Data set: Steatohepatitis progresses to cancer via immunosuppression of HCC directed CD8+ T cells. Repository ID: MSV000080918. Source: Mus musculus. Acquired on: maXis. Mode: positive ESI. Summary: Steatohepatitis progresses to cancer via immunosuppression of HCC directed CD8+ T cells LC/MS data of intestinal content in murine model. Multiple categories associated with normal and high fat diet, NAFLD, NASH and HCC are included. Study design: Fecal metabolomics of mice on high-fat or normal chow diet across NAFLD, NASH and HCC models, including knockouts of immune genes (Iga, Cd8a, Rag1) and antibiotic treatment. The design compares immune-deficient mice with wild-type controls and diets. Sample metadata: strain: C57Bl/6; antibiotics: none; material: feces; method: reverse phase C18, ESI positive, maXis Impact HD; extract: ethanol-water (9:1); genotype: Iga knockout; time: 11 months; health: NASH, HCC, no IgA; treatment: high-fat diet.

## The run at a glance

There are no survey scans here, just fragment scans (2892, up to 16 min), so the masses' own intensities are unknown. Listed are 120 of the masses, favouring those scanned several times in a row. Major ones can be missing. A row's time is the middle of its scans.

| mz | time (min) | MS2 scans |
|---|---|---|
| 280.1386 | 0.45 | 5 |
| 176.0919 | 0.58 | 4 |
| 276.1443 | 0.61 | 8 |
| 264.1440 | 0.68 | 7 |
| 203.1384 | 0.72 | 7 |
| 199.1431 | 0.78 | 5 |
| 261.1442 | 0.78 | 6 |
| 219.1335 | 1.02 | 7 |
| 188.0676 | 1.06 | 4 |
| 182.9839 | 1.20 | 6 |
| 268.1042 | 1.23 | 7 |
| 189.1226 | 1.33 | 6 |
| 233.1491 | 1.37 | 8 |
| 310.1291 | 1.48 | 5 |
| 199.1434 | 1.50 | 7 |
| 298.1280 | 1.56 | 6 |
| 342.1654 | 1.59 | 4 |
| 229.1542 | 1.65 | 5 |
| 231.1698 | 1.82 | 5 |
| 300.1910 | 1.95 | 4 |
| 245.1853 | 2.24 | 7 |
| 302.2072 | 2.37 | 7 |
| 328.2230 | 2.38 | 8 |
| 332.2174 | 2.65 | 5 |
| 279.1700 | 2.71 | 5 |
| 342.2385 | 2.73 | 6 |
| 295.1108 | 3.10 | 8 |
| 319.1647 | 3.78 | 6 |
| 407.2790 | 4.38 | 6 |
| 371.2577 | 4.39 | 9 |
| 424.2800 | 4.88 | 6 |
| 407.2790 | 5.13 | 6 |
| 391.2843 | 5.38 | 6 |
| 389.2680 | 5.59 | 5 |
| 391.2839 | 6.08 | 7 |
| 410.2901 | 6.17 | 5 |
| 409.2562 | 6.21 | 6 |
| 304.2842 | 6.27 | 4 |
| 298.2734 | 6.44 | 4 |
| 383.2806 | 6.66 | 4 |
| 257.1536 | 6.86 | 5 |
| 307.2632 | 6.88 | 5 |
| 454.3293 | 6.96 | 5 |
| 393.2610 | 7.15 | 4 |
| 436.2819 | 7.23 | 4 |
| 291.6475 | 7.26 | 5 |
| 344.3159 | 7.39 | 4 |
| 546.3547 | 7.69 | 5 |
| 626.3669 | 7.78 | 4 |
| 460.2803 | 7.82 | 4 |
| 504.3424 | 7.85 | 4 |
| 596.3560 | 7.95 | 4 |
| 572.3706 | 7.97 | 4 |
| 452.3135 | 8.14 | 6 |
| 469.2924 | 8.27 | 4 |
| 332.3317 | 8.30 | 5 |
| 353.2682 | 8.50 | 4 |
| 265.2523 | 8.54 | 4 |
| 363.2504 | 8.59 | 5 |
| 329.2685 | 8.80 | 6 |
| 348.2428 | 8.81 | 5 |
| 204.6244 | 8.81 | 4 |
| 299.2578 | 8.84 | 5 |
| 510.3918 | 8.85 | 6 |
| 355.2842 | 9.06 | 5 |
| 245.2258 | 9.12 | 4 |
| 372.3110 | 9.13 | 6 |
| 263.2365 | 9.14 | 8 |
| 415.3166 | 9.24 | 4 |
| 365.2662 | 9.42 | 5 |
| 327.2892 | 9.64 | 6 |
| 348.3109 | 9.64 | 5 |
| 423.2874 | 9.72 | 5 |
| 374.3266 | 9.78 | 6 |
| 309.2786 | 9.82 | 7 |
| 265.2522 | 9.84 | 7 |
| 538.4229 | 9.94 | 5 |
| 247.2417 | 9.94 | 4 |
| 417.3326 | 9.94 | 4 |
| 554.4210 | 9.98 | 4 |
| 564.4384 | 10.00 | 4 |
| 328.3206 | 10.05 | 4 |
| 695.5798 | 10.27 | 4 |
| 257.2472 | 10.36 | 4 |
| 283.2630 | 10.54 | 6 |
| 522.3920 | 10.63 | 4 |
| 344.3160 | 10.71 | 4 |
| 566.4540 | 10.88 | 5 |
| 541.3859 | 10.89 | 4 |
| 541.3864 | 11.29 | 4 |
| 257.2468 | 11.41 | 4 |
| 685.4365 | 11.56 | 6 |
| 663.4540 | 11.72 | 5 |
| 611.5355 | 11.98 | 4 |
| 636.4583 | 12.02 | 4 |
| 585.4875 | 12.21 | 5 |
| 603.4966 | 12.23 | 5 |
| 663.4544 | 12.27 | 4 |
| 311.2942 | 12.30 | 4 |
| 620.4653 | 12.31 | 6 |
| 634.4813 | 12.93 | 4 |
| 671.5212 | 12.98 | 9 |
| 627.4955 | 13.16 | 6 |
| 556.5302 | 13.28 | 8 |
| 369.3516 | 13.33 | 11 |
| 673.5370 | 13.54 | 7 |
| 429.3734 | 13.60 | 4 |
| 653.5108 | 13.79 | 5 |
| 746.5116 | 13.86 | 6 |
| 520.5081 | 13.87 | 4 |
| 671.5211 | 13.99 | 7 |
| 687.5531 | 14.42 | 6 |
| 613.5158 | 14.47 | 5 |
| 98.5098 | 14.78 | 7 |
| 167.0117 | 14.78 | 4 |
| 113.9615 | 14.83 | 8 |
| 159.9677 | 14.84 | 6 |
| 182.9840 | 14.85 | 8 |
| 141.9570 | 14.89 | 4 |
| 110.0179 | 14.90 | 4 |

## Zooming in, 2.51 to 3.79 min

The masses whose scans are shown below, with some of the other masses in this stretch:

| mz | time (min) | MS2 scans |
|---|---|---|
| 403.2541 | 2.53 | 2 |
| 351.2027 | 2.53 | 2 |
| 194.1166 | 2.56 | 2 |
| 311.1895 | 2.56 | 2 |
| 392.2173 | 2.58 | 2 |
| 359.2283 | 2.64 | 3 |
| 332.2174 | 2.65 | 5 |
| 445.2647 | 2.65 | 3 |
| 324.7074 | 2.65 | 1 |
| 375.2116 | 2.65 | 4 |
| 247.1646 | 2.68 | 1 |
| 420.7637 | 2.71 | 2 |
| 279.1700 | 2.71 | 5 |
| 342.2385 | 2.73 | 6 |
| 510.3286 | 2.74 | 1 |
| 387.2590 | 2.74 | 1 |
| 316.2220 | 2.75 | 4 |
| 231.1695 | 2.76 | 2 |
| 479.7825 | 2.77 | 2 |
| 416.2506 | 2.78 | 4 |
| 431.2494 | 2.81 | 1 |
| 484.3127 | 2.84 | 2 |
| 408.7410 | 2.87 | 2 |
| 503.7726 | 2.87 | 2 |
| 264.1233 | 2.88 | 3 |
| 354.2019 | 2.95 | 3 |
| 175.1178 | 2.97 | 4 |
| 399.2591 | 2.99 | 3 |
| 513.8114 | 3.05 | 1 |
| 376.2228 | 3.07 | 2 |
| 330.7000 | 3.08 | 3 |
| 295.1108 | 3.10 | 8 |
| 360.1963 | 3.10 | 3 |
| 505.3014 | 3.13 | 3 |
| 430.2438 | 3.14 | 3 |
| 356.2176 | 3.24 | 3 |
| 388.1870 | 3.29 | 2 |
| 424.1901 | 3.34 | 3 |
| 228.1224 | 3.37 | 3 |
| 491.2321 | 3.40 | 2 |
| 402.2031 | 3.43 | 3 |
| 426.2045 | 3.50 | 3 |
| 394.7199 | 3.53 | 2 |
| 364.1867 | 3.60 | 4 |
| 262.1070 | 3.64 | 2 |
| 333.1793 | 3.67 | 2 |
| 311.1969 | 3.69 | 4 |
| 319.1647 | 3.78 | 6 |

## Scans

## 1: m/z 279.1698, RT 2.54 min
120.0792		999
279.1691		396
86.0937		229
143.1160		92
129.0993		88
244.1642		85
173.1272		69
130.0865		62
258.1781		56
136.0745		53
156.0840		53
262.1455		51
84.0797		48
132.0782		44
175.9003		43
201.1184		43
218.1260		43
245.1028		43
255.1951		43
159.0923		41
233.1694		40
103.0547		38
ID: Ion formula C15H23N2O3+; adduct and structure open. A better scan would help confirm this.

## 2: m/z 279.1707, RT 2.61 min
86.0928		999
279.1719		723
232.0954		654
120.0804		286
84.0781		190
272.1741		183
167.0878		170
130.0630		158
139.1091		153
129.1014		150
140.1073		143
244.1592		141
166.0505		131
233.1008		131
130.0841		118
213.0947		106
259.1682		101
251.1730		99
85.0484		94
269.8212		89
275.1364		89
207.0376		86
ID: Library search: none. No formula scored well. Low-mass fragments fit 129.1014 C6H13N2O+, 120.0804 C8H10N+. Possible markers: 120.0804 (phenylalanine immonium).

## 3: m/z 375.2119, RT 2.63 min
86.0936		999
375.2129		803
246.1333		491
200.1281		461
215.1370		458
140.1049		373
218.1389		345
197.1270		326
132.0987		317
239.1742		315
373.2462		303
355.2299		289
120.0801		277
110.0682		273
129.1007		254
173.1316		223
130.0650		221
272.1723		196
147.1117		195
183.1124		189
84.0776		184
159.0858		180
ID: Tentative composition C17H31N2O7+. A better scan would help confirm this.

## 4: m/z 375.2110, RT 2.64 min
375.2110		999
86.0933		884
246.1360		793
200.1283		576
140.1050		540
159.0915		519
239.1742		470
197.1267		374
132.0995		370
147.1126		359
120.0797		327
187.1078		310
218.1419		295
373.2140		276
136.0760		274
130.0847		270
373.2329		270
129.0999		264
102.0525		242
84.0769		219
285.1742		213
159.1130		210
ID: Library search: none. No formula scored well. Low-mass fragments fit 159.0915 C10H11N2+, 147.1126 C6H15N2O2+, 120.0797 C8H10N+. Possible markers: 159.0915 (tryptophan immonium), 120.0797 (phenylalanine immonium).

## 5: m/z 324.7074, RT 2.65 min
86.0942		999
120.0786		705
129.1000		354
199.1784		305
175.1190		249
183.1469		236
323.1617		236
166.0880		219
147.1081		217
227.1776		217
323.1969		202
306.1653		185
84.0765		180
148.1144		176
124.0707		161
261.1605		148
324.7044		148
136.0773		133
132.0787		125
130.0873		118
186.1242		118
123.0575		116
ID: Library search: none. No formula scored well.

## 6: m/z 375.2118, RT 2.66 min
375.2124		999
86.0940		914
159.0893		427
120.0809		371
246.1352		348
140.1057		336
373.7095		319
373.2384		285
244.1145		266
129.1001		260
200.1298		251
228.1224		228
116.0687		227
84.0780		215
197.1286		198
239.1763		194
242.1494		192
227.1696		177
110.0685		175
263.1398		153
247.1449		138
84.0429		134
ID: Tentative composition C17H31N2O7+. A better scan would help confirm this.

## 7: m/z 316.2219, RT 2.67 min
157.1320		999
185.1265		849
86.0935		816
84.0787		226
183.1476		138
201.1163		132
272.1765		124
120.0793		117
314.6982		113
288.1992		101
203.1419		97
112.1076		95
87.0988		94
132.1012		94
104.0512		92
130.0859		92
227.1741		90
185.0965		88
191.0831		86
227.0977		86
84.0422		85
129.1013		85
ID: Ion formula C15H30N3O4+; adduct and structure open. A better scan would help confirm this.

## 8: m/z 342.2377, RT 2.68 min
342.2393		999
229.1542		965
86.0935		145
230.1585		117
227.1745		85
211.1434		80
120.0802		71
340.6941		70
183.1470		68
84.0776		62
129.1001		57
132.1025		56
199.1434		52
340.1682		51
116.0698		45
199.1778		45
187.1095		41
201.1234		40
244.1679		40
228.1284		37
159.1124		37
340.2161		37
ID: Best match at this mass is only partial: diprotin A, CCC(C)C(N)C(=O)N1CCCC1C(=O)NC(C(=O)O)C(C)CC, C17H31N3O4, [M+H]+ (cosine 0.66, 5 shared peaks). Tentative formulas, best first: C17H32N3O4+, score 0.09. Low-mass fragments fit 120.0802 C8H10N+.

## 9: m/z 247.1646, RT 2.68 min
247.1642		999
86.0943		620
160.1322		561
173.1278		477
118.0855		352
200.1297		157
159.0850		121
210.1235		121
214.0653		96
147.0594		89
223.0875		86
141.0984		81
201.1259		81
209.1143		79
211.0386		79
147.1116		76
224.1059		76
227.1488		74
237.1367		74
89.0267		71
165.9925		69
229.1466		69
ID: Ion C11H23N2O4+, likely [M+H]+ of C11H22N2O4; structure open.

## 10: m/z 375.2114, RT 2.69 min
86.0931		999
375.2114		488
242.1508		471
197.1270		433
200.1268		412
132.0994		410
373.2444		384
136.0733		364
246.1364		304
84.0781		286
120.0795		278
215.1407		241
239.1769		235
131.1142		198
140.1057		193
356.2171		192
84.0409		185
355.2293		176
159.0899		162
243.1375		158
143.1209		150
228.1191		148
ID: Tentative composition C17H31N2O7+. A better scan would help confirm this.

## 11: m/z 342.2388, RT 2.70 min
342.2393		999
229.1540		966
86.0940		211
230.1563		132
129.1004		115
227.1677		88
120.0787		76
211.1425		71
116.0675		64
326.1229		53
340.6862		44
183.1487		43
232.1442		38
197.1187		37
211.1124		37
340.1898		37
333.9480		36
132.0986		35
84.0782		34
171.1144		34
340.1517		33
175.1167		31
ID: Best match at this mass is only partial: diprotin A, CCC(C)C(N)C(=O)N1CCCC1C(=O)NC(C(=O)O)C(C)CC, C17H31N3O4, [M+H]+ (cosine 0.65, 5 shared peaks). No formula scored well.

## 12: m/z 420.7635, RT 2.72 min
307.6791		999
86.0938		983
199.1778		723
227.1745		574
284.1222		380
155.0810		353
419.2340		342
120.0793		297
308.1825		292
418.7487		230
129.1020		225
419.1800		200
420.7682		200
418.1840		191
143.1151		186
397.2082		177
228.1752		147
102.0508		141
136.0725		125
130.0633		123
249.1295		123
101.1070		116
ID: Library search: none. No formula scored well. Low-mass fragments fit 155.0810 C7H11N2O2+, 129.1020 C6H13N2O+, 101.1070 C5H13N2+.

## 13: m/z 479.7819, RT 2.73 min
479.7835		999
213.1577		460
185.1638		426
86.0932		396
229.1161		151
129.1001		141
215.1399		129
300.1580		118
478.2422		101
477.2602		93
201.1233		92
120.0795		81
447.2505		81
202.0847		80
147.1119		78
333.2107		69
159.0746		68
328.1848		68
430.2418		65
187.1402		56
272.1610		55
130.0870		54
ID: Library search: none. No formula scored well. Low-mass fragments fit 147.1119 C6H15N2O2+, 120.0795 C8H10N+. Possible markers: 120.0795 (phenylalanine immonium).

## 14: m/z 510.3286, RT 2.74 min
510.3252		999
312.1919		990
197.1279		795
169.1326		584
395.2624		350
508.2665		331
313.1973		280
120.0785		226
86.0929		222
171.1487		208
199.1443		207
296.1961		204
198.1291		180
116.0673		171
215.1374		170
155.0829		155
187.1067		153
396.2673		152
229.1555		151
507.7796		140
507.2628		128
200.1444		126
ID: Tentatively CC(C)C(N)C(=O)NC(C(=O)N1CCCC1C(=O)NC(C(=O)N1CCCC1C(=O)O)C(C)C)C(C)C or a related isomer (C25H43N5O6, [M+H]+). Estimated probability 0.51. Class: Polypeptides.
Ranked candidates for C25H43N5O6 [M+H]+:
- 0.41 CC(C)C(N)C(=O)NC(C(=O)N1CCCC1C(=O)NC(C(=O)N1CCCC1C(=O)O)C(C)C)C(C)C
- 0.07 CC(C)C(N)C(=O)NC(C(=O)NC(C(=O)N1CCCC1C(=O)N1CCCC1C(=O)O)C(C)C)C(C)C
- 0.03 CC(C)C(NC(=O)C1CCCN1)C(=O)NC(C(=O)NC(C(=O)N1CCCC1C(=O)O)C(C)C)C(C)C (in silico)
- 0.49 something else
Peaks:
- 169.1326 C9H17N2O+
- 171.1487 C9H19N2O+
- 187.1067 C8H15N2O3+
- 197.1279 C10H17N2O2+
- 215.1374 C10H19N2O3+
- 229.1555 C14H19N3+•
- 296.1961 C15H26N3O3+
- 312.1919 C17H28O5+•
- 395.2624 C20H35N4O4+
- 510.3252 C25H44N5O6+ precursor

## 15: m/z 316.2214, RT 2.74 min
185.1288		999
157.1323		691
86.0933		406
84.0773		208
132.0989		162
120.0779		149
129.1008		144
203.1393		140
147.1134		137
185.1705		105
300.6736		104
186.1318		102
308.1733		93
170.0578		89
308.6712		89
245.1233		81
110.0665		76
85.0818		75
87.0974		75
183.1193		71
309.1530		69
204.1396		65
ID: Tentative composition C15H30N3O4+. A better scan would help confirm this.

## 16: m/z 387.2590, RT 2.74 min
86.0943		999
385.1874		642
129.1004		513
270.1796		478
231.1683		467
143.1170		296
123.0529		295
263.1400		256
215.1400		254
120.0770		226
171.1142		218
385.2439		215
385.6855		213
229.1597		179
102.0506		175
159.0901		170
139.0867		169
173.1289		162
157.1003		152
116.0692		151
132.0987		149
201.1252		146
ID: Tentative composition C18H35N4O5+. This ion alone may not settle the call.

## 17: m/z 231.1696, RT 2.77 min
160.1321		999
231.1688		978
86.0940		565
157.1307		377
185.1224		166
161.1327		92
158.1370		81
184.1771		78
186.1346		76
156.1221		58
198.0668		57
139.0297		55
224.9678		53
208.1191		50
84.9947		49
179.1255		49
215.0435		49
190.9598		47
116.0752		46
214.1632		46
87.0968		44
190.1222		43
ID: Ion formula C11H23N2O3+; adduct and structure open. A better scan would help confirm this.

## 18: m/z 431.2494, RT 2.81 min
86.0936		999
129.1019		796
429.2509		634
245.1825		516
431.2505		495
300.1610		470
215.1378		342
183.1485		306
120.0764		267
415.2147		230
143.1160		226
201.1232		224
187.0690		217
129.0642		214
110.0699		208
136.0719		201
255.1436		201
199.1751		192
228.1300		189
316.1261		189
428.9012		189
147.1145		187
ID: Ion formula C19H35N4O7+; adduct and structure open. A better scan would help confirm this.

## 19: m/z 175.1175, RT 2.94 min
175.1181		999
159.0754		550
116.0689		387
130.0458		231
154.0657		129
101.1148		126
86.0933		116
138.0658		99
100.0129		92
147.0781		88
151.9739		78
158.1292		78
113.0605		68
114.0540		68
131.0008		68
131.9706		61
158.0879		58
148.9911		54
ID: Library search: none. No formula scored well. Low-mass fragments fit 114.0540 C5H8NO2+.

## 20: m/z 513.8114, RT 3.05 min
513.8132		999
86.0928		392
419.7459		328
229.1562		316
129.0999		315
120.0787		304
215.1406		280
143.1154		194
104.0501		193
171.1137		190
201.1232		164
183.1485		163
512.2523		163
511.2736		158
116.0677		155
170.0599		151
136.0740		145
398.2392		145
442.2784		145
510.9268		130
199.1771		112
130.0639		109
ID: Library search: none. No formula scored well. Low-mass fragments fit 130.0639 C9H8N+. Possible markers: 130.0639 (indole methylene).

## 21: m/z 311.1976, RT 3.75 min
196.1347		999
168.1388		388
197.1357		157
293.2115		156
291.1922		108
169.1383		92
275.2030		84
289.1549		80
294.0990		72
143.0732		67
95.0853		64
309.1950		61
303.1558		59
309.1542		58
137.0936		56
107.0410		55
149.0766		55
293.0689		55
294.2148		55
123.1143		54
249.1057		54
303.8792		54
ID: Tentative composition C16H27N2O4+. A better scan would help confirm this.

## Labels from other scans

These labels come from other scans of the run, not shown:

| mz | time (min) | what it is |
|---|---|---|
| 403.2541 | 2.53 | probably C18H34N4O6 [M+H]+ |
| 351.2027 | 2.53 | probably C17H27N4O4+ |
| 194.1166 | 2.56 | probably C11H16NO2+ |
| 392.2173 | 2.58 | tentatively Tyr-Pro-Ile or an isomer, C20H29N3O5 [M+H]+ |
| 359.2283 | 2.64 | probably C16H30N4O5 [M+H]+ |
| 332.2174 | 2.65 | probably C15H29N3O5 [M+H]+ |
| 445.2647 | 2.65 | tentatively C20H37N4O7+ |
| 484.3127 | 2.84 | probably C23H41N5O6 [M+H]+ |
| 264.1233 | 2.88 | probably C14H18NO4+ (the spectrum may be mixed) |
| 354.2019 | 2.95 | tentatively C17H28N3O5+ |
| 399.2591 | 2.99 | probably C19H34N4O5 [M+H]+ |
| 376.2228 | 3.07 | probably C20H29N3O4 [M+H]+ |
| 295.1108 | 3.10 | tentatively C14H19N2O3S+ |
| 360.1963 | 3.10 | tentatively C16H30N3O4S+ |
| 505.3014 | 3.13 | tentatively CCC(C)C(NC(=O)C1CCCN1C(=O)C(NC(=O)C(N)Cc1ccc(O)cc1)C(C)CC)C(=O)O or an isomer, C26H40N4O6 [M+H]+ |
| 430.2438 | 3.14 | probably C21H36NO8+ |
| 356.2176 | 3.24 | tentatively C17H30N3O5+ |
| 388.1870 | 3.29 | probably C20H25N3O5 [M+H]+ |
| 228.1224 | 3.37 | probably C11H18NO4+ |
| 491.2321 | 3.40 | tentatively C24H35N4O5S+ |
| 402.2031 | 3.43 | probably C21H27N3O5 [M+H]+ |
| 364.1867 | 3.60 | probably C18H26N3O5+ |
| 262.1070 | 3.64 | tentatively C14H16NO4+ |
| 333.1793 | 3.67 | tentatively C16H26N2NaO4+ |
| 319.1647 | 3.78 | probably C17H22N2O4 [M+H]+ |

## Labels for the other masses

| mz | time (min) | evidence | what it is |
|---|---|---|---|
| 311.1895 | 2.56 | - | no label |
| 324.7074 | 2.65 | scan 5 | no label |
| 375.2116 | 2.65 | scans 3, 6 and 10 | tentatively C17H31N2O7+ |
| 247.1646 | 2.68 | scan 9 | probably C11H22N2O4 [M+H]+ |
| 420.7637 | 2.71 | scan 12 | no label |
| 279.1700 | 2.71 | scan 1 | probably C15H23N2O3+ |
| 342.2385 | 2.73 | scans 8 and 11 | no label |
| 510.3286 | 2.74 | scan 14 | tentatively CC(C)C(N)C(=O)NC(C(=O)N1CCCC1C(=O)NC(C(=O)N1CCCC1C(=O)O)C(C)C)C(C)C or an isomer, C25H43N5O6 [M+H]+ |
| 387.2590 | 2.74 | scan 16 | tentatively C18H35N4O5+ |
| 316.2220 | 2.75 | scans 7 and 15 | probably C15H30N3O4+ |
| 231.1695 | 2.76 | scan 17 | probably C11H23N2O3+ |
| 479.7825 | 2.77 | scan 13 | no label |
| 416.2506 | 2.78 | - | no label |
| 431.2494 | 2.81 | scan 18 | probably C19H35N4O7+ |
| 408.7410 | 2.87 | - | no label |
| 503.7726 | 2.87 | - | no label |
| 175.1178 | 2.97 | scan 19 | no label |
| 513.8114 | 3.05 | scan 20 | no label |
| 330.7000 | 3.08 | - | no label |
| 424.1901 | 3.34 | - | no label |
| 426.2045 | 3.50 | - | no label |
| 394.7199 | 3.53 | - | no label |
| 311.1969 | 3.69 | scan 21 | tentatively C16H27N2O4+ |